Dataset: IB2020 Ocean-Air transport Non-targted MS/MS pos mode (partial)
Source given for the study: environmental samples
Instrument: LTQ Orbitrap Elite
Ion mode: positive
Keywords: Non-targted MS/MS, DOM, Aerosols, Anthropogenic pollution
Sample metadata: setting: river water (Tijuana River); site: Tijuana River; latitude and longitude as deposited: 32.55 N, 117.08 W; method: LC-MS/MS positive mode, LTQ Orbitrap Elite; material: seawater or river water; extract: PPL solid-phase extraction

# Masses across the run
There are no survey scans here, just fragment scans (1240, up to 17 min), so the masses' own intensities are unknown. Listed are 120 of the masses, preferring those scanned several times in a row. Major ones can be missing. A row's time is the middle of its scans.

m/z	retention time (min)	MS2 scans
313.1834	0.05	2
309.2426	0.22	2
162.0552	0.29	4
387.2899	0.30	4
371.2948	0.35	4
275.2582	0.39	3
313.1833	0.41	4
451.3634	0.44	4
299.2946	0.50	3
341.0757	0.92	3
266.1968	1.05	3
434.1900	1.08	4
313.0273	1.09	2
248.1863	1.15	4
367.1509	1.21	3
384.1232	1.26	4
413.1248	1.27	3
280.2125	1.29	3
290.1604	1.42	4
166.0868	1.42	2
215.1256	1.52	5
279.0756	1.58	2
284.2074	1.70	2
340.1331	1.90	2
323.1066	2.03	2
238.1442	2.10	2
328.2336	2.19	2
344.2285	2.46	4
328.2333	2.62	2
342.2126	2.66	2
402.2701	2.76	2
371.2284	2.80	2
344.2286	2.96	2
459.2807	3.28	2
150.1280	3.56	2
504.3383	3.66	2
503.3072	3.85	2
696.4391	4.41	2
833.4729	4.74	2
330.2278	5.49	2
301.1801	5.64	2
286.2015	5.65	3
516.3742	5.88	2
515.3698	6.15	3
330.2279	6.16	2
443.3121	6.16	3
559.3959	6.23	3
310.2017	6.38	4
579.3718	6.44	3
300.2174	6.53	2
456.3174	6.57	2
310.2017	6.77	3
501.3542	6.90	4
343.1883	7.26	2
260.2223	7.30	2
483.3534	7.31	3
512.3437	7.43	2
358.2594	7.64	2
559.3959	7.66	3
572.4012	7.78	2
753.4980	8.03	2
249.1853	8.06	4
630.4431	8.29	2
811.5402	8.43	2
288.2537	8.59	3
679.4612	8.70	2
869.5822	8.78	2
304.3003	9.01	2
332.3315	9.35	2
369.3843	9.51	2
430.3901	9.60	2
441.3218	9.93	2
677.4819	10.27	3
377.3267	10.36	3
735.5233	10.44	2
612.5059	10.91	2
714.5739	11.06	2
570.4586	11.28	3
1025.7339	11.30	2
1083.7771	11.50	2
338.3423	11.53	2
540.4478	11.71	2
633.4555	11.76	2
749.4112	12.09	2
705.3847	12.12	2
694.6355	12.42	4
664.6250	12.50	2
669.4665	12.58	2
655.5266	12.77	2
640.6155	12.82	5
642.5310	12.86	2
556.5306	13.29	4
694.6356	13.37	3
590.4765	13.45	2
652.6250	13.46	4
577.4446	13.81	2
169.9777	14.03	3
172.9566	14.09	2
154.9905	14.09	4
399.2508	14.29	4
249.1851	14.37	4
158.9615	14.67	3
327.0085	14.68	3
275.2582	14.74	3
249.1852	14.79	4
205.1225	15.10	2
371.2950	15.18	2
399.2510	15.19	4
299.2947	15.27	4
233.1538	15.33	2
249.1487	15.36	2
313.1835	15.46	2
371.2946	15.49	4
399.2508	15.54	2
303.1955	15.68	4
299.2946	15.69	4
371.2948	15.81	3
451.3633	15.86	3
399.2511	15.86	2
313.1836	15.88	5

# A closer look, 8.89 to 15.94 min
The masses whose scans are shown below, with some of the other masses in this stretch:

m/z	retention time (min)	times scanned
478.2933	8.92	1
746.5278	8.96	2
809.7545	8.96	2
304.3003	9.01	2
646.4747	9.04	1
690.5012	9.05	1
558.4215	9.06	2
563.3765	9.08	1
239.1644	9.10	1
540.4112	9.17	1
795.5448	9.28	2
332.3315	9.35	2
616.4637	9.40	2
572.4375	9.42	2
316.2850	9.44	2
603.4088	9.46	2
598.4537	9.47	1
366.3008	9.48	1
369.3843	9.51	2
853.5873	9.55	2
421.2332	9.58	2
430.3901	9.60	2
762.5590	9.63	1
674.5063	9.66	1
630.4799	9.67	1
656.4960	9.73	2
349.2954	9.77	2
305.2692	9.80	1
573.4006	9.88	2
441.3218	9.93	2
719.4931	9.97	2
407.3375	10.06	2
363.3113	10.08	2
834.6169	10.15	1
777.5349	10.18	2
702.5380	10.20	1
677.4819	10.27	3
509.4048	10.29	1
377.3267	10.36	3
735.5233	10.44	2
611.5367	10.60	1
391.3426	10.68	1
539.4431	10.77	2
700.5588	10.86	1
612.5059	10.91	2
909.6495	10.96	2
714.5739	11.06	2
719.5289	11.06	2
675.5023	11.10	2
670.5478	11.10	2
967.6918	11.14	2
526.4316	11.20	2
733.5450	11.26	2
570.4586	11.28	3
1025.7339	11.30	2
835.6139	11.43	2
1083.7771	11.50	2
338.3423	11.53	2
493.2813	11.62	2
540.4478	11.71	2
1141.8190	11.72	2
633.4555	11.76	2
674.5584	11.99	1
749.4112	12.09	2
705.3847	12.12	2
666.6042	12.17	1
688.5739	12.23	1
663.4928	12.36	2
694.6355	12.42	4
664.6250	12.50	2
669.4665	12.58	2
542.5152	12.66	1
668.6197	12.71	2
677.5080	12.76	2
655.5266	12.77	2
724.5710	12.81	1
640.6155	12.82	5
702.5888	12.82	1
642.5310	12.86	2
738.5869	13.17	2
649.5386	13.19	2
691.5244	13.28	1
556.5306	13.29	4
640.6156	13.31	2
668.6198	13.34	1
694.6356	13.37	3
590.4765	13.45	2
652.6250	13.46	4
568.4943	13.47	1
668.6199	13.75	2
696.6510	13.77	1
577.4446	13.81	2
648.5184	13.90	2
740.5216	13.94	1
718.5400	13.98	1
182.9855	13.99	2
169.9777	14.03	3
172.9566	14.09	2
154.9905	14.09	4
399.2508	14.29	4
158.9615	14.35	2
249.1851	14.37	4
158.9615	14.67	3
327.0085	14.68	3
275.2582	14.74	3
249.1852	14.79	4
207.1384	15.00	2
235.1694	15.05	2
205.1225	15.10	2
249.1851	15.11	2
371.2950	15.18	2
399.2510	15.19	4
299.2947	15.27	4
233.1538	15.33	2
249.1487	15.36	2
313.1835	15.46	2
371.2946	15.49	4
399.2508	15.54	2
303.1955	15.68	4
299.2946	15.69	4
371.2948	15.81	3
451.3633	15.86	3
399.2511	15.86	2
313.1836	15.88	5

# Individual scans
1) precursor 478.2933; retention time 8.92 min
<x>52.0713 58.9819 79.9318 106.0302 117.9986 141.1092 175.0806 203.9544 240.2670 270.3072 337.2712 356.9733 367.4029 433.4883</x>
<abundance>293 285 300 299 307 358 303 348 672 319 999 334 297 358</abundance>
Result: Level 3: LPE 18:2 | C23H44NO7P | [M+H]+. Double-bond position and branching are not determined.
Fragment ions: 240.2670: C16H34N+ | 337.2712: C21H37O3+

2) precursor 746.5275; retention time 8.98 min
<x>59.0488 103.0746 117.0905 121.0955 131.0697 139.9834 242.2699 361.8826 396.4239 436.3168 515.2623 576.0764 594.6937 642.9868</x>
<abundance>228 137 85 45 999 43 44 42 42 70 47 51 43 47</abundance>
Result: Best ion formula, uncertain: C36H76NO14+. This scan alone may not settle the call. Confidence 0.81.
Fragment ions: 59.0488: C3H7O+ | 103.0746: C5H11O2+ | 117.0905: C6H13O2+ | 131.0697: C6H11O3+
Structure candidates for C36H72O14 [M+NH4]+, most likely first: 0.07 CC(O)COC(C)COC(C)COC(C)COC(C)COC(C)COC(C)COC(C)COC(C)COC(C)COC(C)COC(C)C(=O)O (in silico) | 0.03 CC(O)COC(C)COC(C)COC(C)COC(C)COC(C)COC(C)COC(C)COC(C)COC(C)COC(C)COCCC(=O)O | 0.90 something else

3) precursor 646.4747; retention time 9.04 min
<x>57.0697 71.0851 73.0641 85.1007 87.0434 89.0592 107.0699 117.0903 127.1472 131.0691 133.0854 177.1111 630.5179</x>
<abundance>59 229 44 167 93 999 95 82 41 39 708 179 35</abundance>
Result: Ion C31H68NO12+, likely [M+NH4]+ of C31H64O12; structure open. Confidence 0.98. Class: Organooxygen compounds.
Fragment ions: 57.0697: C4H9+ | 71.0851: C5H11+ | 73.0641: C4H9O+ | 85.1007: C6H13+ | 87.0434: C4H7O2+ | 89.0592: C4H9O2+ | 107.0699: C4H11O3+ | 117.0903: C6H13O2+ | 127.1472: C9H19+ | 133.0854: C6H13O3+ | 177.1111: C8H17O4+
Structure candidates for C31H64O12 [M+NH4]+, most likely first: 0.45 CCCCCCCCCOCCOCCOCCOCCOCCOCCOCCOCCOCCOCCOCCO | 0.55 something else

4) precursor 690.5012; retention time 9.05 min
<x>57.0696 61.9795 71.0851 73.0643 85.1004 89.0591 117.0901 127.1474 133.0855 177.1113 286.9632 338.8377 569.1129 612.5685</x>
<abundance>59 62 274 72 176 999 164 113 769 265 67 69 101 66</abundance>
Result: Ion C33H72NO13+, likely [M+NH4]+ of C33H68O13; structure open. Confidence 0.93. Class: Organooxygen compounds.
Fragment ions: 57.0696: C4H9+ | 71.0851: C5H11+ | 73.0643: C4H9O+ | 85.1004: C6H13+ | 89.0591: C4H9O2+ | 117.0901: C6H13O2+ | 127.1474: C9H19+ | 133.0855: C6H13O3+ | 177.1113: C8H17O4+
Structure candidates for C33H68O13 [M+NH4]+, most likely first: 0.53 CCCCCCCCCOCCOCCOCCOCCOCCOCCOCCOCCOCCOCCOCCOCCO | 0.47 something else

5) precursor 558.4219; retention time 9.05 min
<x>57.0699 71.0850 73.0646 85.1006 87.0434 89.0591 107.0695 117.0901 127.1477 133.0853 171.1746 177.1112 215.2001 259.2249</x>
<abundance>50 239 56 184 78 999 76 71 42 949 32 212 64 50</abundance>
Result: [M+NH4]+ of C27H56O10; best candidate, uncertain: CCCCCCCCCOCCOCCOCCOCCOCCOCCOCCOCCOCCO. Confidence 0.54. Class: Organooxygen compounds.
Fragment ions: 57.0699: C4H9+ | 71.0850: C5H11+ | 73.0646: C4H9O+ | 85.1006: C6H13+ | 87.0434: C4H7O2+ | 89.0591: C4H9O2+ | 107.0695: C4H11O3+ | 117.0901: C6H13O2+ | 127.1477: C9H19+ | 133.0853: C6H13O3+ | 177.1112: C8H17O4+ | 215.2001: C13H27O2+ | 259.2249: C15H31O3+
Structure candidates for C27H56O10 [M+NH4]+, most likely first: 0.54 CCCCCCCCCOCCOCCOCCOCCOCCOCCOCCOCCOCCO | 0.46 something else

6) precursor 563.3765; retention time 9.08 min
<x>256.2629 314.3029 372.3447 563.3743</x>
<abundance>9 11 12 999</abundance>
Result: Appears at about the same time as scan 5, and together they fit one molecule, C27H56O10, as [M+NH4]+ there and [M+Na]+ here. The ion is then C27H56NaO10+.

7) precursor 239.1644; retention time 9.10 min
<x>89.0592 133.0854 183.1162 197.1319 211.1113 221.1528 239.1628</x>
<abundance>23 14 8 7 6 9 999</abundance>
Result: Ion C14H23O3+, likely [M+H]+ of C14H22O3; structure open. Confidence 0.80.
Fragment ions: 221.1528: C14H21O2+ (H2O lost) | 239.1628: C14H23O3+ precursor

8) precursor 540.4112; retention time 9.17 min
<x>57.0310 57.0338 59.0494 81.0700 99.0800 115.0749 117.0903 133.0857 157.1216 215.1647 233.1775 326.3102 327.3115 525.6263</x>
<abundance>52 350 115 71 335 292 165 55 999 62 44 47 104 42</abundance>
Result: Ion C27H58NO9+, likely [M+NH4]+ of C27H54O9; structure open. Confidence 0.93. Class: Organooxygen compounds.
Fragment ions: 57.0338: C3H5O+ | 59.0494: C3H7O+ | 81.0700: C6H9+ | 99.0800: C6H11O+ | 115.0749: C6H11O2+ | 117.0903: C6H13O2+ | 133.0857: C6H13O3+ | 157.1216: C9H17O2+
Structure candidates for C27H54O9 [M+NH4]+, most likely first: 0.09 C=CCOCC(C)OCC(C)OCC(C)OCC(C)OCC(C)OCC(C)OCC(C)OCC(C)O (in silico) | 0.08 C=CCOC(C)COC(C)COC(C)COC(C)COC(C)COC(C)COC(C)COC(C)CO (in silico) | 0.83 something else

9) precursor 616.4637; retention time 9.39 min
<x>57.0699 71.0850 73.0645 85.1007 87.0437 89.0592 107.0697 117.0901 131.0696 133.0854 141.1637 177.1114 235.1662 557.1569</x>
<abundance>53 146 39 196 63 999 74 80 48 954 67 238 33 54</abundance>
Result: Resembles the [M+NH4]+ spectrum of Polidocanol (CCCCCCCCCCCCOCCOCCOCCOCCOCCOCCOCCOCCOCCO, m/z 600.4681); the precursor differs by +O. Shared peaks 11, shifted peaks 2. So [M+NH4]+ of C30H62O11. Most simply an extra oxygen (hydroxylated or oxidized form), position undetermined. The scaffold is a hypothesis.
Fragment ions: 57.0699: C4H9+ | 71.0850: C5H11+ | 73.0645: C4H9O+ | 85.1007: C6H13+ | 87.0437: C4H7O2+ | 89.0592: C4H9O2+ | 107.0697: C4H11O3+ | 117.0901: C6H13O2+ | 131.0696: C6H11O3+ | 133.0854: C6H13O3+ | 177.1114: C8H17O4+

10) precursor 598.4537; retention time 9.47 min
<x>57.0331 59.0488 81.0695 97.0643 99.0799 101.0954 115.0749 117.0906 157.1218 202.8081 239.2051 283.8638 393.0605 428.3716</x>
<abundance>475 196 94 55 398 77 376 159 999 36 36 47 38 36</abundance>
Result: Ion C30H64NO10+, likely [M+NH4]+ of C30H60O10; structure open. Confidence 0.92. Class: Organooxygen compounds.
Fragment ions: 57.0331: C3H5O+ | 59.0488: C3H7O+ | 81.0695: C6H9+ | 97.0643: C6H9O+ | 99.0799: C6H11O+ | 101.0954: C6H13O+ | 115.0749: C6H11O2+ | 117.0906: C6H13O2+ | 157.1218: C9H17O2+
Structure candidates for C30H60O10 [M+NH4]+, most likely first: 0.18 C=CCOCC(C)OCC(C)OCC(C)OCC(C)OCC(C)OCC(C)OCC(C)OCC(C)OCC(C)O (in silico) | 0.05 C=CCOC(C)COC(C)COC(C)COC(C)COC(C)COC(C)COC(C)COC(C)COC(C)CO (in silico) | 0.77 something else

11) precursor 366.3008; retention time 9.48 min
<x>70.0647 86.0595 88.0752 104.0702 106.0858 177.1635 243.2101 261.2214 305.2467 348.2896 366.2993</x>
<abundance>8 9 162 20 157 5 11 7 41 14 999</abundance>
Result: Probably FA 18:3 amide of diethanolamine, C22H39NO3, as [M+H]+. Confidence 0.71.
Fragment ions: 70.0647: C4H8N+ | 86.0595: C4H8NO+ | 88.0752: C4H10NO+ | 104.0702: C4H10NO2+ | 106.0858: C4H12NO2+ | 261.2214: C18H29O+ | 305.2467: C20H33O2+ (C2H7NO lost) | 348.2896: C22H38NO2+ (H2O lost) | 366.2993: C22H40NO3+ precursor

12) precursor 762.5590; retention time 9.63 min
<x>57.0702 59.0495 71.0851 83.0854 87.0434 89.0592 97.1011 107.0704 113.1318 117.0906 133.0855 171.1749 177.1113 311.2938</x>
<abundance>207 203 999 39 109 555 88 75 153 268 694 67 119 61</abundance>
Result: Ion C37H80NO14+, likely [M+NH4]+ of C37H76O14; structure open. Confidence 0.92. Class: Organooxygen compounds.
Fragment ions: 57.0702: C4H9+ | 59.0495: C3H7O+ | 71.0851: C5H11+ | 87.0434: C4H7O2+ | 89.0592: C4H9O2+ | 97.1011: C7H13+ | 107.0704: C4H11O3+ | 113.1318: C8H17+ | 117.0906: C6H13O2+ | 133.0855: C6H13O3+ | 177.1113: C8H17O4+ | 311.2938: C20H39O2+
Structure candidates for C37H76O14 [M+NH4]+, most likely first: 0.19 CCCCCCCCOCC(C)OCC(C)OCC(C)OCCOCCOCCOCCOCCOCCOCCOCCOCCOCCO (in silico) | 0.08 CCCCCCCCCCCOCCOCCOCCOCCOCCOCCOCCOCCOCCOCCOCCOCCOCCO | 0.73 something else

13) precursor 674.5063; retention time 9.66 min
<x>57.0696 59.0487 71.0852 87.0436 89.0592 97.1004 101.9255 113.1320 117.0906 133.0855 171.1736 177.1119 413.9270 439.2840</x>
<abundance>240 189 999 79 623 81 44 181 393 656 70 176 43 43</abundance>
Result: Ion C33H72NO12+, likely [M+NH4]+ of C33H68O12; structure open. Confidence 0.96. Class: Organooxygen compounds.
Fragment ions: 57.0696: C4H9+ | 59.0487: C3H7O+ | 71.0852: C5H11+ | 87.0436: C4H7O2+ | 89.0592: C4H9O2+ | 97.1004: C7H13+ | 113.1320: C8H17+ | 117.0906: C6H13O2+ | 133.0855: C6H13O3+ | 171.1736: C11H23O+ | 177.1119: C8H17O4+
Structure candidates for C33H68O12 [M+NH4]+, most likely first: 0.21 CCCCCCCCOCC(C)OCC(C)OCC(C)OCCOCCOCCOCCOCCOCCOCCOCCO (in silico) | 0.04 CCCCCCCCCCCOCCOCCOCCOCCOCCOCCOCCOCCOCCOCCOCCO | 0.75 something else

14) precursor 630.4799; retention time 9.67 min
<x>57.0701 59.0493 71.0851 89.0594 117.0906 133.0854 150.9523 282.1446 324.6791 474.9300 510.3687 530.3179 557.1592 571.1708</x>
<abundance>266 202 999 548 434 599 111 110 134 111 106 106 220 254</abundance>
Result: Ion C31H68NO11+, likely [M+NH4]+ of C31H64O11; structure open. Confidence 0.92. Class: Organooxygen compounds.
Fragment ions: 57.0701: C4H9+ | 59.0493: C3H7O+ | 71.0851: C5H11+ | 89.0594: C4H9O2+ | 117.0906: C6H13O2+ | 133.0854: C6H13O3+ | 282.1446: C15H22O5+•

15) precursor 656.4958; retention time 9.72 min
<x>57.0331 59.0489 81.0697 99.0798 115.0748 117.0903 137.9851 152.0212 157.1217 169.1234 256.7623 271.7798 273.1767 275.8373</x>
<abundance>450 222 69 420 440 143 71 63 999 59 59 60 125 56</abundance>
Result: Ion C33H70NO11+, likely [M+NH4]+ of C33H66O11; structure open. Confidence 0.93. Class: Organooxygen compounds.
Fragment ions: 57.0331: C3H5O+ | 59.0489: C3H7O+ | 81.0697: C6H9+ | 99.0798: C6H11O+ | 115.0748: C6H11O2+ | 117.0903: C6H13O2+ | 157.1217: C9H17O2+
Structure candidates for C33H66O11 [M+NH4]+, most likely first: 0.10 C=CCOCC(C)OCC(C)OCC(C)OCC(C)OCC(C)OCC(C)OCC(C)OCC(C)OCC(C)OCC(C)O (in silico) | 0.08 C=CCOC(C)COC(C)COC(C)COC(C)COC(C)COC(C)COC(C)COC(C)COC(C)COC(C)CO (in silico) | 0.03 CCC(C)(C)C(=O)OCC(C)OCC(C)OCC(C)OCC(C)OCC(C)OCC(C)OCC(C)OCC(C)OCC(C)O | 0.03 C=CCOCCCOCCCOCCCOCCCOCCCOCCCOCCCOCCCOCCCOCC(C)O | 0.76 something else

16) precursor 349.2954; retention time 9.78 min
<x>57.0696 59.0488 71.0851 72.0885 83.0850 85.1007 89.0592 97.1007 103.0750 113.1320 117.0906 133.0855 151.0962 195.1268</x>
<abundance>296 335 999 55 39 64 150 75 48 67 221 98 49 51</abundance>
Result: Ion C19H41O5+, likely [M+H]+ of C19H40O5; structure open. Confidence 0.99. Class: Organooxygen compounds.
Fragment ions: 57.0696: C4H9+ | 59.0488: C3H7O+ | 71.0851: C5H11+ | 85.1007: C6H13+ | 97.1007: C7H13+ | 103.0750: C5H11O2+ | 113.1320: C8H17+ | 117.0906: C6H13O2+ | 151.0962: C6H15O4+

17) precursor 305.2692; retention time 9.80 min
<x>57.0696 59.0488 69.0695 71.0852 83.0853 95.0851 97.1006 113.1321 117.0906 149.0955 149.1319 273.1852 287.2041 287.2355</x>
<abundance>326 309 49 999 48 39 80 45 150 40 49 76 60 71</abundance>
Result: Ion C17H37O4+, likely [M+H]+ of C17H36O4; structure open. Confidence 0.95. Class: Organooxygen compounds.
Fragment ions: 57.0696: C4H9+ | 59.0488: C3H7O+ | 69.0695: C5H9+ | 71.0852: C5H11+ | 83.0853: C6H11+ | 97.1006: C7H13+ | 113.1321: C8H17+ | 117.0906: C6H13O2+ | 149.1319: C11H17+
Structure candidates for C17H36O4 [M+H]+, most likely first: 0.16 CCCCC(CC)COCC(C)OCC(C)OCC(C)O | 0.15 2-[2-(2-undecoxyethoxy)ethoxy]ethanol, CCCCCCCCCCCOCCOCCOCCO | 0.07 2-[2-[2-(2-ethylhexoxy)propoxy]propoxy]propan-1-ol, CCCCC(CC)COC(C)COC(C)COC(C)CO | 0.05 1-[1-(1-octoxypropan-2-yloxy)propan-2-yloxy]propan-2-ol, CCCCCCCCOCC(C)OCC(C)OCC(C)O | 0.57 something else

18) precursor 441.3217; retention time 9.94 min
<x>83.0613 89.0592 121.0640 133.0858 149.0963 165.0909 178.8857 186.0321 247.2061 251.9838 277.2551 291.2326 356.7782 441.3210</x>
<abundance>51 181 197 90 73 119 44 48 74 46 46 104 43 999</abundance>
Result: Ion C25H45O6+, likely [M+H]+ of C25H44O6; structure open. Confidence 0.94. Class: Phenol ethers.
Fragment ions: 121.0640: C8H9O+ | 149.0963: C10H13O+ | 165.0909: C10H13O2+ | 441.3210: C25H45O6+ precursor
Structure candidates for C25H44O6 [M+H]+, most likely first: 0.48 CCCCCCCCCc1ccc(OCCOCCOCCOCCOCCO)cc1 | 0.52 something else

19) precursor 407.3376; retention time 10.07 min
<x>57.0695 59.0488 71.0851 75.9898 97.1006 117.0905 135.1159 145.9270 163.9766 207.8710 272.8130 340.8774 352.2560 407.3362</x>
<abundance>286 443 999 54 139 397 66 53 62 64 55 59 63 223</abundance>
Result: Ion C22H47O6+, likely [M+H]+ of C22H46O6; structure open. Confidence 0.94. Class: Organooxygen compounds.
Fragment ions: 57.0695: C4H9+ | 59.0488: C3H7O+ | 71.0851: C5H11+ | 97.1006: C7H13+ | 117.0905: C6H13O2+ | 135.1159: C10H15+ | 407.3362: C22H47O6+ precursor

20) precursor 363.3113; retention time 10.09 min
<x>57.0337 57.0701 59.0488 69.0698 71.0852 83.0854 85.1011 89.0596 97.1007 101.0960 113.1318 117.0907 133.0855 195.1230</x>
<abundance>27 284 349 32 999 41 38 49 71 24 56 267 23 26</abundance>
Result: Ion C20H43O5+, likely [M+H]+ of C20H42O5; structure open. Confidence 0.98. Class: Organooxygen compounds.
Fragment ions: 57.0701: C4H9+ | 59.0488: C3H7O+ | 71.0852: C5H11+ | 83.0854: C6H11+ | 97.1007: C7H13+ | 113.1318: C8H17+ | 117.0907: C6H13O2+
Structure candidates for C20H42O5 [M+H]+, most likely first: 0.17 CCCCC(CC)COCC(C)OCC(C)OCC(C)OCC(C)O | 0.14 CCCCCCCCOCC(C)OCC(C)OCC(C)OCC(C)O | 0.07 3,6,9,12-Tetraoxatetracosan-1-ol, CCCCCCCCCCCCOCCOCCOCCOCCO | 0.04 2-[2-[2-(2-octoxypropoxy)propoxy]propoxy]propan-1-ol, CCCCCCCCOC(C)COC(C)COC(C)COC(C)CO | 0.03 CCCCC(CC)COC(C)COC(C)COC(C)COC(C)CO | 0.55 something else

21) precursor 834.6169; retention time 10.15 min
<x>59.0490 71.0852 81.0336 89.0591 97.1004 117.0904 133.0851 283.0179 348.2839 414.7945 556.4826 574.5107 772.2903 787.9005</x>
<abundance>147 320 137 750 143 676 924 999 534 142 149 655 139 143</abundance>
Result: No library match. No formula scored well. Small ions: 117.0904 C6H13O2+, 97.1004 C7H13+, 89.0591 C4H9O2+, 81.0336 C5H5O+, 71.0852 C5H11+, 59.0490 C3H7O+.

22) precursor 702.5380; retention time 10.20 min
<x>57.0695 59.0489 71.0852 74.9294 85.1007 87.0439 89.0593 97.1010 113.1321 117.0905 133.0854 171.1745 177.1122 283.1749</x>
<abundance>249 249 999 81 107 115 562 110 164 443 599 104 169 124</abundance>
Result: Ion C35H76NO12+, likely [M+NH4]+ of C35H72O12; structure open. Confidence 0.95. Class: Organooxygen compounds.
Fragment ions: 57.0695: C4H9+ | 59.0489: C3H7O+ | 71.0852: C5H11+ | 85.1007: C6H13+ | 87.0439: C4H7O2+ | 89.0593: C4H9O2+ | 97.1010: C7H13+ | 113.1321: C8H17+ | 117.0905: C6H13O2+ | 133.0854: C6H13O3+ | 171.1745: C11H23O+ | 177.1122: C8H17O4+ | 283.1749: C12H27O7+
Structure candidates for C35H72O12 [M+NH4]+, most likely first: 0.13 CCCCCCCCOCC(C)OCC(C)OCC(C)OCC(C)OCC(C)OCCOCCOCCOCCOCCOCCO (in silico) | 0.07 CCCCCCCCCCCCCOCCOCCOCCOCCOCCOCCOCCOCCOCCOCCOCCO | 0.80 something else

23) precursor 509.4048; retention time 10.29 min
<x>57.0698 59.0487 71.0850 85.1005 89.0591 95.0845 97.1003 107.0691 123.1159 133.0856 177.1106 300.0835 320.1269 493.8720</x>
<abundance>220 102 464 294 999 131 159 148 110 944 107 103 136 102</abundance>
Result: Ion C27H57O8+, likely [M+H]+ of C27H56O8; structure open. Confidence 0.93. Class: Organooxygen compounds.
Fragment ions: 57.0698: C4H9+ | 59.0487: C3H7O+ | 71.0850: C5H11+ | 85.1005: C6H13+ | 95.0845: C7H11+ | 97.1003: C7H13+ | 107.0691: C4H11O3+ | 123.1159: C9H15+

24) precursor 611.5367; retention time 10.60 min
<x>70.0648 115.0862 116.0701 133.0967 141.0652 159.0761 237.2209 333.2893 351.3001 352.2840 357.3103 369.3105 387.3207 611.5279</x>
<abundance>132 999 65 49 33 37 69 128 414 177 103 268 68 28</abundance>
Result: Ion C36H71N2O5+, likely [M+H]+ of C36H70N2O5; structure open. Confidence 0.98. Class: Carboxylic acids and derivatives.
Fragment ions: 70.0648: C4H8N+ | 115.0862: C5H11N2O+ | 116.0701: C5H10NO2+ | 133.0967: C5H13N2O2+ | 237.2209: C16H29O+ | 333.2893: C21H37N2O+ | 351.3001: C21H39N2O2+ | 352.2840: C21H38NO3+ | 357.3103: C20H41N2O3+ | 369.3105: C21H41N2O3+ | 387.3207: C21H43N2O4+ | 611.5279: C36H71N2O5+ precursor
Structure candidates for C36H70N2O5 [M+H]+, most likely first: 0.08 CCCCCCCCCCCCCC(CC(=O)NC(CCCN)C(=O)O)OC(=O)CCCCCCCCCCCC(C)C (in silico) | 0.03 CCCCCCCCCCCCCCC(=O)OC(CCCCCCCCCCCCC)CC(=O)NC(CCCN)C(=O)O (in silico) | 0.03 CC(C)CCCCCCCCCCCC(=O)OC(CCCCCCCCCCC(C)C)CC(=O)NC(CCCN)C(=O)O (in silico) | 0.86 something else

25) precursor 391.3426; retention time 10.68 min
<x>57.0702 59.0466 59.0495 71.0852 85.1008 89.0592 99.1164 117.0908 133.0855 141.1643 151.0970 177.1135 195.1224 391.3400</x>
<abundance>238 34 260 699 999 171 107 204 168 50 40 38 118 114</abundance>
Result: Ion C22H47O5+, likely [M+H]+ of C22H46O5; structure open. Confidence 0.94. Class: Organooxygen compounds.
Fragment ions: 57.0702: C4H9+ | 59.0495: C3H7O+ | 71.0852: C5H11+ | 85.1008: C6H13+ | 99.1164: C7H15+ | 117.0908: C6H13O2+ | 195.1224: C8H19O5+ | 391.3400: C22H47O5+ precursor

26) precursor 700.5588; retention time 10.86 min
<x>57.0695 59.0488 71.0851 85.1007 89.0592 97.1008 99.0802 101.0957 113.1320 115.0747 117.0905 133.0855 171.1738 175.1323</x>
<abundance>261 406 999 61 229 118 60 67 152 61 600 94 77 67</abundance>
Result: Ion C36H78NO11+, likely [M+NH4]+ of C36H74O11; structure open. Confidence 0.92. Class: Organooxygen compounds.
Fragment ions: 57.0695: C4H9+ | 59.0488: C3H7O+ | 71.0851: C5H11+ | 85.1007: C6H13+ | 89.0592: C4H9O2+ | 97.1008: C7H13+ | 99.0802: C6H11O+ | 101.0957: C6H13O+ | 113.1320: C8H17+ | 115.0747: C6H11O2+ | 117.0905: C6H13O2+ | 133.0855: C6H13O3+ | 171.1738: C11H23O+ | 175.1323: C9H19O3+
Structure candidates for C36H74O11 [M+NH4]+, most likely first: 0.11 CCCCCCCCOCC(C)OCC(C)OCC(C)OCC(C)OCC(C)OCC(C)OCC(C)OCC(C)OCCOCCO (in silico) | 0.89 something else

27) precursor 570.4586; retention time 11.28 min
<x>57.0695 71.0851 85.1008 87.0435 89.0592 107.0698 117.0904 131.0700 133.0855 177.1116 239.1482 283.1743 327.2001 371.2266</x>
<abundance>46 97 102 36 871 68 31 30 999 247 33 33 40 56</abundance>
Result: Level 3: related to the [M+NH4]+ ion of Polidocanol, CCCCCCCCCCCCOCCOCCOCCOCCOCCOCCOCCOCCOCCO, with -CH2O (-30.0106 Da). 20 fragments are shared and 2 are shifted. Likely C29H60O9, observed as [M+NH4]+. The scaffold is a hypothesis.
Fragment ions: 57.0695: C4H9+ | 71.0851: C5H11+ | 85.1008: C6H13+ | 87.0435: C4H7O2+ | 89.0592: C4H9O2+ | 107.0698: C4H11O3+ | 117.0904: C6H13O2+ | 131.0700: C6H11O3+ | 133.0855: C6H13O3+ | 177.1116: C8H17O4+ | 239.1482: C10H23O6+ | 283.1743: C12H27O7+ | 327.2001: C14H31O8+ | 371.2266: C16H35O9+

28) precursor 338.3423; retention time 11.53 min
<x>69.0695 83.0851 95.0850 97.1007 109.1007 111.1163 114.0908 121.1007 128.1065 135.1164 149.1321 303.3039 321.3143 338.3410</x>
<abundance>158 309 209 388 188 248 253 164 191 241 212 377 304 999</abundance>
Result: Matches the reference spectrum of FA 22:1 amide: C22H43NO, ion [M+H]+. Class: fatty acid amide.
Fragment ions: 69.0695: C5H9+ | 83.0851: C6H11+ | 95.0850: C7H11+ | 97.1007: C7H13+ | 109.1007: C8H13+ | 111.1163: C8H15+ | 114.0908: C6H12NO+ | 121.1007: C9H13+ | 128.1065: C7H14NO+ | 135.1164: C10H15+ | 149.1321: C11H17+ | 303.3039: C22H39+ (H2O + NH3 lost) | 321.3143: C22H41O+ (NH3 lost) | 338.3410: C22H44NO+ precursor

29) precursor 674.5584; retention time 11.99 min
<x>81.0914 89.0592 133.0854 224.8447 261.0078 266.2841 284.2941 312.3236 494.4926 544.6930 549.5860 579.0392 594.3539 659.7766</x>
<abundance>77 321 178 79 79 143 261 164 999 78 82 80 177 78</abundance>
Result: Ion C38H76NO8+, likely [M+H]+ of C38H75NO8; structure open. Confidence 0.97. Class: Sphingolipids.
Fragment ions: 266.2841: C18H36N+ | 284.2941: C18H38NO+ | 312.3236: C20H42NO+ | 494.4926: C32H64NO2+

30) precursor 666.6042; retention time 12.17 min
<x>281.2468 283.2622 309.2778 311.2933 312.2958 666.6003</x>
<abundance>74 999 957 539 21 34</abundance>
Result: Ion C41H80NO5+, likely [M]+ of C41H80NO5; structure open. Confidence 0.87.
Fragment ions: 281.2468: C18H33O2+ | 283.2622: C18H35O2+ | 309.2778: C20H37O2+ | 311.2933: C20H39O2+ | 666.6003: C41H80NO5+ precursor
Structure candidates for C41H80NO5 [M]+, most likely first: 0.20 CCCCCCCCC=CCCCCCCCC(=O)OCC[N+](C)(CCO)CCOC(=O)CCCCCCCCCCCCCCC (in silico) | 0.80 something else

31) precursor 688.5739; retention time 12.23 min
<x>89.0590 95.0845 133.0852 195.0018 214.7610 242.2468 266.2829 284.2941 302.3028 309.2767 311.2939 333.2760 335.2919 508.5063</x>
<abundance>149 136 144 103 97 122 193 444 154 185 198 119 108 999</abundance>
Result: Ion C39H78NO8+, likely [M+H]+ of C39H77NO8; structure open. Confidence 0.98. Class: Sphingolipids.
Fragment ions: 95.0845: C7H11+ | 242.2468: C15H32NO+ | 266.2829: C18H36N+ | 284.2941: C18H38NO+ | 309.2767: C20H37O2+ | 311.2939: C20H39O2+ | 335.2919: C22H39O2+ | 508.5063: C33H66NO2+

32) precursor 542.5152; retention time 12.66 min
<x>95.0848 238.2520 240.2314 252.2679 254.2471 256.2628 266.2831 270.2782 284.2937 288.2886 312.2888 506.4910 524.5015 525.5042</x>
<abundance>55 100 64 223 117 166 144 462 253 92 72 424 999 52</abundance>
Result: Ion C33H68NO4+, likely [M+H]+ of C33H67NO4; structure open. Confidence 0.96. Class: Sphingolipids.
Fragment ions: 95.0848: C7H11+ | 238.2520: C16H32N+ | 240.2314: C15H30NO+ | 252.2679: C17H34N+ | 254.2471: C16H32NO+ | 256.2628: C16H34NO+ | 266.2831: C18H36N+ | 270.2782: C17H36NO+ | 284.2937: C18H38NO+ | 288.2886: C17H38NO2+ | 312.2888: C19H38NO2+ | 506.4910: C33H64NO2+ (2 H2O lost) | 524.5015: C33H66NO3+ (H2O lost)

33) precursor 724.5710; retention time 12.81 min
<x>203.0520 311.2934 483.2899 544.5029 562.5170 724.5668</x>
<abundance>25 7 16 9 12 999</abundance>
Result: Probably HexCer 34:0;O2, C40H79NO8, as [M+Na]+. Confidence 0.78.
Fragment ions: 203.0520: C6H12NaO6+ | 311.2934: C20H39O2+ | 483.2899: C24H44NaO8+ | 544.5029: C34H67NNaO2+ | 724.5668: C40H79NNaO8+ precursor

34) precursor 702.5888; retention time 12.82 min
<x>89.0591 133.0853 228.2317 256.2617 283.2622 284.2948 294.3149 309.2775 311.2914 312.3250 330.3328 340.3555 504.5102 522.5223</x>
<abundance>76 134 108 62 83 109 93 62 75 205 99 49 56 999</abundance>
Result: Elutes with scan 33, and together they fit one molecule, C40H79NO8, as [M+Na]+ there and [M+H]+ here. So this ion is probably C40H80NO8+.
Fragment ions: 228.2317: C14H30NO+ | 256.2617: C16H34NO+ | 283.2622: C18H35O2+ | 284.2948: C18H38NO+ | 294.3149: C20H40N+ | 309.2775: C20H37O2+ | 312.3250: C20H42NO+ | 340.3555: C22H46NO+ | 504.5102: C34H66NO+ | 522.5223: C34H68NO2+

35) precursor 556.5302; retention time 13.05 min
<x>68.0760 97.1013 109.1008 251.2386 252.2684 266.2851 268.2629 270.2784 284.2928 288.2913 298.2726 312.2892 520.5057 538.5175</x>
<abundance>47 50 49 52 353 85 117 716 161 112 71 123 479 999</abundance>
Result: Ion C34H70NO4+, likely [M+H]+ of C34H69NO4; structure open. Confidence 0.96. Class: Sphingolipids.
Fragment ions: 97.1013: C7H13+ | 109.1008: C8H13+ | 252.2684: C17H34N+ | 268.2629: C17H34NO+ | 270.2784: C17H36NO+ | 284.2928: C18H38NO+ | 298.2726: C18H36NO2+ | 312.2892: C19H38NO2+ | 520.5057: C34H66NO2+ (2 H2O lost) | 538.5175: C34H68NO3+ (H2O lost)

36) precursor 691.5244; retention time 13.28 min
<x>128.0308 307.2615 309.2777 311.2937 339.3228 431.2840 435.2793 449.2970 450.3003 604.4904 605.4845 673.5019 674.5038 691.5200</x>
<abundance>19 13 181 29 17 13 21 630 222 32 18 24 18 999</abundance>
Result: Ion C38H72N2NaO7+, likely [M+Na]+ of C38H72N2O7; structure open. Confidence 0.90.
Fragment ions: 309.2777: C20H37O2+ | 311.2937: C20H39O2+ | 449.2970: C23H42N2NaO5+ | 691.5200: C38H72N2NaO7+ precursor
Structure candidates for C38H72N2O7 [M+Na]+, most likely first: 0.10 CC(C)CCCCCCCCCCCC(=O)OC(CCCCCCCCCCCC(C)C)CC(=O)NCCC(=O)NC(CO)C(=O)O | 0.10 COC(=O)C(CO)NC(=O)CNC(=O)CC(CCCCCCCCCCCC(C)C)OC(=O)CCCCCCCCCCCC(C)C (in silico) | 0.04 CC(C)CCCCCCCCCCCC(=O)OC(CCCCCCCCCCCC(C)C)CC(=O)NCC(=O)NC(C(=O)O)C(C)O | 0.03 CC(C)CCCCCCCCCCCCC(CC(=O)NCC(=O)NC(CO)C(=O)O)OC(=O)CCCCCCCCCCCC(C)C (in silico) | 0.73 something else

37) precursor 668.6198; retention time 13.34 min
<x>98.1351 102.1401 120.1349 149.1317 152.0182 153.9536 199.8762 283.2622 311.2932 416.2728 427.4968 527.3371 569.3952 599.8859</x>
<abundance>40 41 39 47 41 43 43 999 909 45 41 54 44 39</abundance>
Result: Best ion formula, uncertain: C41H82NO5+.
Fragment ions: 149.1317: C11H17+ | 283.2622: C18H35O2+ | 311.2932: C20H39O2+

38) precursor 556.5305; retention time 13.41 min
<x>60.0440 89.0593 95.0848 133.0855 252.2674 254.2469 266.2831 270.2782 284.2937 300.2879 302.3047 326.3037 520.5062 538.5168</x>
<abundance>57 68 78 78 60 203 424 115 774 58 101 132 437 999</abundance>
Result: [M+H]+ of Cer 34:0;O3, C34H69NO4. Confidence 0.90.
Fragment ions: 60.0440: C2H6NO+ | 95.0848: C7H11+ | 252.2674: C17H34N+ | 254.2469: C16H32NO+ | 266.2831: C18H36N+ | 270.2782: C17H36NO+ | 284.2937: C18H38NO+ | 300.2879: C18H38NO2+ | 302.3047: C18H40NO2+ | 326.3037: C20H40NO2+ | 520.5062: C34H66NO2+ (2 H2O lost) | 538.5168: C34H68NO3+ (H2O lost)

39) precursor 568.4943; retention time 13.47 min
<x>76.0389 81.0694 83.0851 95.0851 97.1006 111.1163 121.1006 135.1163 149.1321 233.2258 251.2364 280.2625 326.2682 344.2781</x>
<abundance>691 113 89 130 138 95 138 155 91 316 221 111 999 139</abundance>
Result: The ion is C34H66NO5+. Confidence 1.00. Class: Carboxylic acids and derivatives.
Fragment ions: 76.0389: C2H6NO2+ | 81.0694: C6H9+ | 83.0851: C6H11+ | 95.0851: C7H11+ | 97.1006: C7H13+ | 111.1163: C8H15+ | 121.1006: C9H13+ | 135.1163: C10H15+ | 149.1321: C11H17+ | 233.2258: C17H29+ | 251.2364: C17H31O+ | 280.2625: C18H34NO+ | 326.2682: C19H36NO3+ | 344.2781: C19H38NO4+

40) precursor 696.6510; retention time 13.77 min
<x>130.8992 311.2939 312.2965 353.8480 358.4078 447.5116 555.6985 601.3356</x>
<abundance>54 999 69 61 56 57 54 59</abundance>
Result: The ion is C43H86NO5+. Confidence 0.97.
Fragment ions: 311.2939: C20H39O2+

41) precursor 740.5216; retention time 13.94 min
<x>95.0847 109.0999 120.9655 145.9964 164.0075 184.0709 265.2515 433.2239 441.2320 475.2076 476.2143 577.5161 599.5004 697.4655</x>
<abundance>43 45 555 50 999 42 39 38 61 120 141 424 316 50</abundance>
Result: Ion C39H76NNaO8P+, likely [M+Na]+ of C39H76NO8P; structure open. Confidence 0.90. Class: Glycerophospholipids.
Fragment ions: 95.0847: C7H11+ | 109.0999: C8H13+ | 145.9964: C2H6NNaO3P+ | 164.0075: C2H8NNaO4P+ | 599.5004: C37H68NaO4+

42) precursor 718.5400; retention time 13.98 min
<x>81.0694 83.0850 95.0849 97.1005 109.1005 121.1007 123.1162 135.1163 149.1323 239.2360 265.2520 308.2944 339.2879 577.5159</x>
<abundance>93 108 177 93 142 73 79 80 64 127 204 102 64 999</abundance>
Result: Appears at about the same time as scan 41, and together they fit one molecule, C39H76NO8P, as [M+Na]+ there and [M+H]+ here. Level 3: PE 34:1 | C39H76NO8P | [M+H]+.
Fragment ions: 81.0694: C6H9+ | 83.0850: C6H11+ | 95.0849: C7H11+ | 97.1005: C7H13+ | 109.1005: C8H13+ | 121.1007: C9H13+ | 123.1162: C9H15+ | 135.1163: C10H15+ | 149.1323: C11H17+ | 239.2360: C16H31O+ | 265.2520: C18H33O+ | 308.2944: C20H38NO+ | 339.2879: C21H39O3+ | 577.5159: C37H69O4+

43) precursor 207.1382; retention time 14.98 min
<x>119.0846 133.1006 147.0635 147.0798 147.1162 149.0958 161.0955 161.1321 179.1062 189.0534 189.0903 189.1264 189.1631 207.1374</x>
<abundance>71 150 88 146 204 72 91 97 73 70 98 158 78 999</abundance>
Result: The ion is C13H19O2+. Confidence 1.00.
Fragment ions: 119.0846: C9H11+ (C4H8O2 lost) | 133.1006: C10H13+ (C3H6O2 lost) | 147.0798: C10H11O+ (C3H8O lost) | 147.1162: C11H15+ (C2H4O2 lost) | 149.0958: C10H13O+ (C3H6O lost) | 161.0955: C11H13O+ (C2H6O lost) | 161.1321: C12H17+ (CH2O2 lost) | 179.1062: C11H15O2+ (C2H4 lost) | 189.1264: C13H17O+ (H2O lost) | 207.1374: C13H19O2+ precursor

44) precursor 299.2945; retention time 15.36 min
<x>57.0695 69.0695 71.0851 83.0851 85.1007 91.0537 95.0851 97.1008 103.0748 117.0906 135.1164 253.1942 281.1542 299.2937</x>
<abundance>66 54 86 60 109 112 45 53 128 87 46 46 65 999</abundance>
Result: Ion C19H39O2+, likely [M+H]+ of C19H38O2; structure open. Confidence 0.99.
Fragment ions: 57.0695: C4H9+ | 69.0695: C5H9+ | 71.0851: C5H11+ | 83.0851: C6H11+ | 85.1007: C6H13+ | 95.0851: C7H11+ | 97.1008: C7H13+ | 103.0748: C5H11O2+ | 117.0906: C6H13O2+ | 135.1164: C10H15+ | 299.2937: C19H39O2+ precursor
Structure candidates for C19H38O2 [M+H]+, most likely first: 0.27 Methyl stearate, CCCCCCCCCCCCCCCCCC(=O)OC | 0.73 something else

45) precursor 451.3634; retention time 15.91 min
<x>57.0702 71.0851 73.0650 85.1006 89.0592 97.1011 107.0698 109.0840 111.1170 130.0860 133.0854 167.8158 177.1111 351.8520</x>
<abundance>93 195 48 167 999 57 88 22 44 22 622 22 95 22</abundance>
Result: The ion is C24H51O7+. Confidence 1.00. Class: Organooxygen compounds.
Fragment ions: 57.0702: C4H9+ | 71.0851: C5H11+ | 73.0650: C4H9O+ | 85.1006: C6H13+ | 97.1011: C7H13+ | 107.0698: C4H11O3+ | 111.1170: C8H15+

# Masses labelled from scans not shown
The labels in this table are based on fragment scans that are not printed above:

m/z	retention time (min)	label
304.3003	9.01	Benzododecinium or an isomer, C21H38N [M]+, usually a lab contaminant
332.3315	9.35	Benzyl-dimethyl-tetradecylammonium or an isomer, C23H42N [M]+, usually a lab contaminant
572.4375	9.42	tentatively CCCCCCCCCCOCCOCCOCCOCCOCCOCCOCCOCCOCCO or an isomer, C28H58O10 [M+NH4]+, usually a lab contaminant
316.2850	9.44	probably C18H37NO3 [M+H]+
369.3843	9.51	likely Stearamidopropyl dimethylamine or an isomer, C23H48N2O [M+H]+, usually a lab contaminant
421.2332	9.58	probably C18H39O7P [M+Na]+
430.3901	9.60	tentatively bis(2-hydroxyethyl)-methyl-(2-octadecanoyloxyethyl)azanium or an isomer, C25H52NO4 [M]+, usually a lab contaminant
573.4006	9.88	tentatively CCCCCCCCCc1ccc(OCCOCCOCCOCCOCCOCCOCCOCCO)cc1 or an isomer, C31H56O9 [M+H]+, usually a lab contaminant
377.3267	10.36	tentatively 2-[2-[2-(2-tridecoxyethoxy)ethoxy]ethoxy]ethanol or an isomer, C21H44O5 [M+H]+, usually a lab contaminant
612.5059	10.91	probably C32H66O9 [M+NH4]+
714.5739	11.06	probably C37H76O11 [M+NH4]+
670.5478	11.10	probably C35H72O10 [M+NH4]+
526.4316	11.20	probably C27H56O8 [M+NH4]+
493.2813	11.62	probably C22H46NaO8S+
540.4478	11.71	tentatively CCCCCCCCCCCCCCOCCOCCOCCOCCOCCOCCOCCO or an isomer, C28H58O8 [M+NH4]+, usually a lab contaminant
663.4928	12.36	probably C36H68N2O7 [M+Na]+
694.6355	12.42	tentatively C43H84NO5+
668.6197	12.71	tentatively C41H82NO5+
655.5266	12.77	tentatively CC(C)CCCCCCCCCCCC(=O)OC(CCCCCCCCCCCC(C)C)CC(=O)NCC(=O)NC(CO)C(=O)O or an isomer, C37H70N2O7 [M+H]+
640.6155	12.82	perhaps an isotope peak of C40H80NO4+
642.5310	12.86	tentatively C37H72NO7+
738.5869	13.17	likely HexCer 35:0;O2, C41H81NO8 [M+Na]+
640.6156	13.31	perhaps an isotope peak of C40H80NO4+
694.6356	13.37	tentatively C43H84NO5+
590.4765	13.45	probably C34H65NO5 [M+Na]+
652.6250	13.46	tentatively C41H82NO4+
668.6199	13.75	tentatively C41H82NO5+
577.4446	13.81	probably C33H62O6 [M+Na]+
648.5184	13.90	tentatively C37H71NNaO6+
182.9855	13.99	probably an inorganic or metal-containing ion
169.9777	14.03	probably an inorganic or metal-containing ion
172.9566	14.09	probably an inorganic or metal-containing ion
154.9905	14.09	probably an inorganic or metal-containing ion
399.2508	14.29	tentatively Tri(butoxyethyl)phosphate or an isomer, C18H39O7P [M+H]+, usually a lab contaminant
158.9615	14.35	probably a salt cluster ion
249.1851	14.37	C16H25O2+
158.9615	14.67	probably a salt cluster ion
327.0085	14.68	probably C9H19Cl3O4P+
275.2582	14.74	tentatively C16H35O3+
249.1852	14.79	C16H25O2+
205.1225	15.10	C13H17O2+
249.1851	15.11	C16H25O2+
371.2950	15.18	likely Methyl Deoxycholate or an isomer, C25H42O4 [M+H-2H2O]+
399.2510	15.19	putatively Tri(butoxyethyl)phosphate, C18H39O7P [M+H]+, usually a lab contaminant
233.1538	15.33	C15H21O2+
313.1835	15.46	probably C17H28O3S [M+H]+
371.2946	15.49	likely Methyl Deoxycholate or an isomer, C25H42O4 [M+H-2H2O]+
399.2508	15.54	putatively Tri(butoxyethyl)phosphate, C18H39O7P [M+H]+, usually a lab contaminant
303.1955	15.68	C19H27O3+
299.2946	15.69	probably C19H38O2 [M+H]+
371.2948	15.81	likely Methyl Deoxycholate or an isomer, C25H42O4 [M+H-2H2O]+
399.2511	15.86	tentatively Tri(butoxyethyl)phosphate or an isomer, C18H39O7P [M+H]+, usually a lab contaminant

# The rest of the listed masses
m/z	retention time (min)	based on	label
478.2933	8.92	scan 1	LPE 18:2, C23H44NO7P [M+H]+
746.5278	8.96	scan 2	tentatively C36H76NO14+
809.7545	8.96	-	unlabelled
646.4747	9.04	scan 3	probably C31H64O12 [M+NH4]+
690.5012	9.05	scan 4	probably C33H68O13 [M+NH4]+
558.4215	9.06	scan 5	tentatively CCCCCCCCCOCCOCCOCCOCCOCCOCCOCCOCCOCCO, C27H56O10 [M+NH4]+, usually a lab contaminant
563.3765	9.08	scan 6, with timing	probably [M+Na]+ of the molecule that gives 558.4215 (tentatively CCCCCCCCCOCCOCCOCCOCCOCCOCCOCCOCCOCCO), usually a lab contaminant
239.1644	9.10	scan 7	probably C14H22O3 [M+H]+
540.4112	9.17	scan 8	probably C27H54O9 [M+NH4]+
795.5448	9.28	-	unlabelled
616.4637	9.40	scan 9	probably C30H62O11 [M+NH4]+
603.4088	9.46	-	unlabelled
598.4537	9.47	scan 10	probably C30H60O10 [M+NH4]+
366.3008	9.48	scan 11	likely FA 18:3 amide of diethanolamine, C22H39NO3 [M+H]+
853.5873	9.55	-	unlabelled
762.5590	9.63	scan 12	probably C37H76O14 [M+NH4]+
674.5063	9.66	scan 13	probably C33H68O12 [M+NH4]+
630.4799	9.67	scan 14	probably C31H64O11 [M+NH4]+
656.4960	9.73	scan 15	probably C33H66O11 [M+NH4]+
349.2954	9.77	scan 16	probably C19H40O5 [M+H]+
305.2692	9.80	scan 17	probably C17H36O4 [M+H]+
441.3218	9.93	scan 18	probably C25H44O6 [M+H]+
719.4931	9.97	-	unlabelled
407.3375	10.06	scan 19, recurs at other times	probably C22H46O6 [M+H]+ (perhaps background, or a peak's tail)
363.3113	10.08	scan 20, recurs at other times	probably C20H42O5 [M+H]+ (perhaps background, or a peak's tail)
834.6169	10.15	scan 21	unlabelled
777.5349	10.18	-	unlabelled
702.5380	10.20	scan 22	probably C35H72O12 [M+NH4]+
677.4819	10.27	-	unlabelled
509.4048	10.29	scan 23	probably C27H56O8 [M+H]+, in a PEG-type series, so probably a contaminant
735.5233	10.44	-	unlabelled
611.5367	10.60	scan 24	probably C36H70N2O5 [M+H]+
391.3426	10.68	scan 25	probably C22H46O5 [M+H]+
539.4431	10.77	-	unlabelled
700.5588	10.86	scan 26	probably C36H74O11 [M+NH4]+
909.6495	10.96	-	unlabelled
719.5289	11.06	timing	probably [M+Na]+ of the molecule that gives 714.5739 (C37H76O11)
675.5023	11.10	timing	probably [M+Na]+ of the molecule that gives 670.5478 (C35H72O10)
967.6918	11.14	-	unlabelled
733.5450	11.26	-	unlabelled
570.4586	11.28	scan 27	probably C29H60O9 [M+NH4]+
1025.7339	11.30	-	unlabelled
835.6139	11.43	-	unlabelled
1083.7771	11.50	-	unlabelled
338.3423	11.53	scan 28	putatively FA 22:1 amide, C22H43NO [M+H]+, usually a lab contaminant
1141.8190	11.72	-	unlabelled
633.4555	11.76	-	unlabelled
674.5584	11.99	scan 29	probably C38H75NO8 [M+H]+
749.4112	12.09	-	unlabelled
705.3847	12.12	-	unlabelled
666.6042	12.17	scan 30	probably C41H80NO5 [M]+
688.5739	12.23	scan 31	probably C39H77NO8 [M+H]+
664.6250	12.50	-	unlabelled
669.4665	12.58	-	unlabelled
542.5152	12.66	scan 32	probably C33H67NO4 [M+H]+
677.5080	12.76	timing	probably [M+Na]+ of the molecule that gives 655.5266 (C37H70N2O7)
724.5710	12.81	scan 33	likely HexCer 34:0;O2, C40H79NO8 [M+Na]+
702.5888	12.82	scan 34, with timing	probably [M+H]+ of the molecule that gives 724.5710 (likely HexCer 34:0;O2)
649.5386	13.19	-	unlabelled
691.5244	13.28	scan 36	probably C38H72N2O7 [M+Na]+
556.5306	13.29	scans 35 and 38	Cer 34:0;O3, C34H69NO4 [M+H]+
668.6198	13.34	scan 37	tentatively C41H82NO5+
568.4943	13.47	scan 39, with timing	probably [M+H]+ of the molecule that gives 590.4765 (C34H65NO5)
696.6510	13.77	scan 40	C43H86NO5+
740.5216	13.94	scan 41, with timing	probably [M+Na]+ of the molecule that gives 718.5400 (PE 34:1)
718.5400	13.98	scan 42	PE 34:1, C39H76NO8P [M+H]+
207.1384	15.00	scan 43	C13H19O2+
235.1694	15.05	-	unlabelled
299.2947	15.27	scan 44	probably C19H38O2 [M+H]+
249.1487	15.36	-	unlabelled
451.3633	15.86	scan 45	C24H51O7+
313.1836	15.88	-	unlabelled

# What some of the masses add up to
- At 9.06 min, 2 masses probably come from one molecule, tentatively CCCCCCCCCOCCOCCOCCOCCOCCOCCOCCOCCOCCO (C27H56O10), usually a lab contaminant: 558.4215 [M+NH4]+ and 563.3765 [M+Na]+.
- At 11.06 min, 2 masses probably come from one molecule, C37H76O11: 714.5739 [M+NH4]+ and 719.5289 [M+Na]+.
- At 11.10 min, 2 masses probably come from one molecule, C35H72O10: 670.5478 [M+NH4]+ and 675.5023 [M+Na]+.
- At 12.77 min, 2 masses probably come from one molecule, tentatively CC(C)CCCCCCCCCCCC(=O)OC(CCCCCCCCCCCC(C)C)CC(=O)NCC(=O)NC(CO)C(=O)O or an isomer (C37H70N2O7): 655.5266 [M+H]+ and 677.5080 [M+Na]+.
- At 12.81 min, 2 masses probably come from one molecule, likely HexCer 34:0;O2 (C40H79NO8): 724.5710 [M+Na]+ and 702.5888 [M+H]+.
- At 13.45 min, 2 masses probably come from one molecule, C34H65NO5: 590.4765 [M+Na]+ and 568.4943 [M+H]+.
- At 13.98 min, 2 masses probably come from one molecule, PE 34:1 (C39H76NO8P): 718.5400 [M+H]+ and 740.5216 [M+Na]+.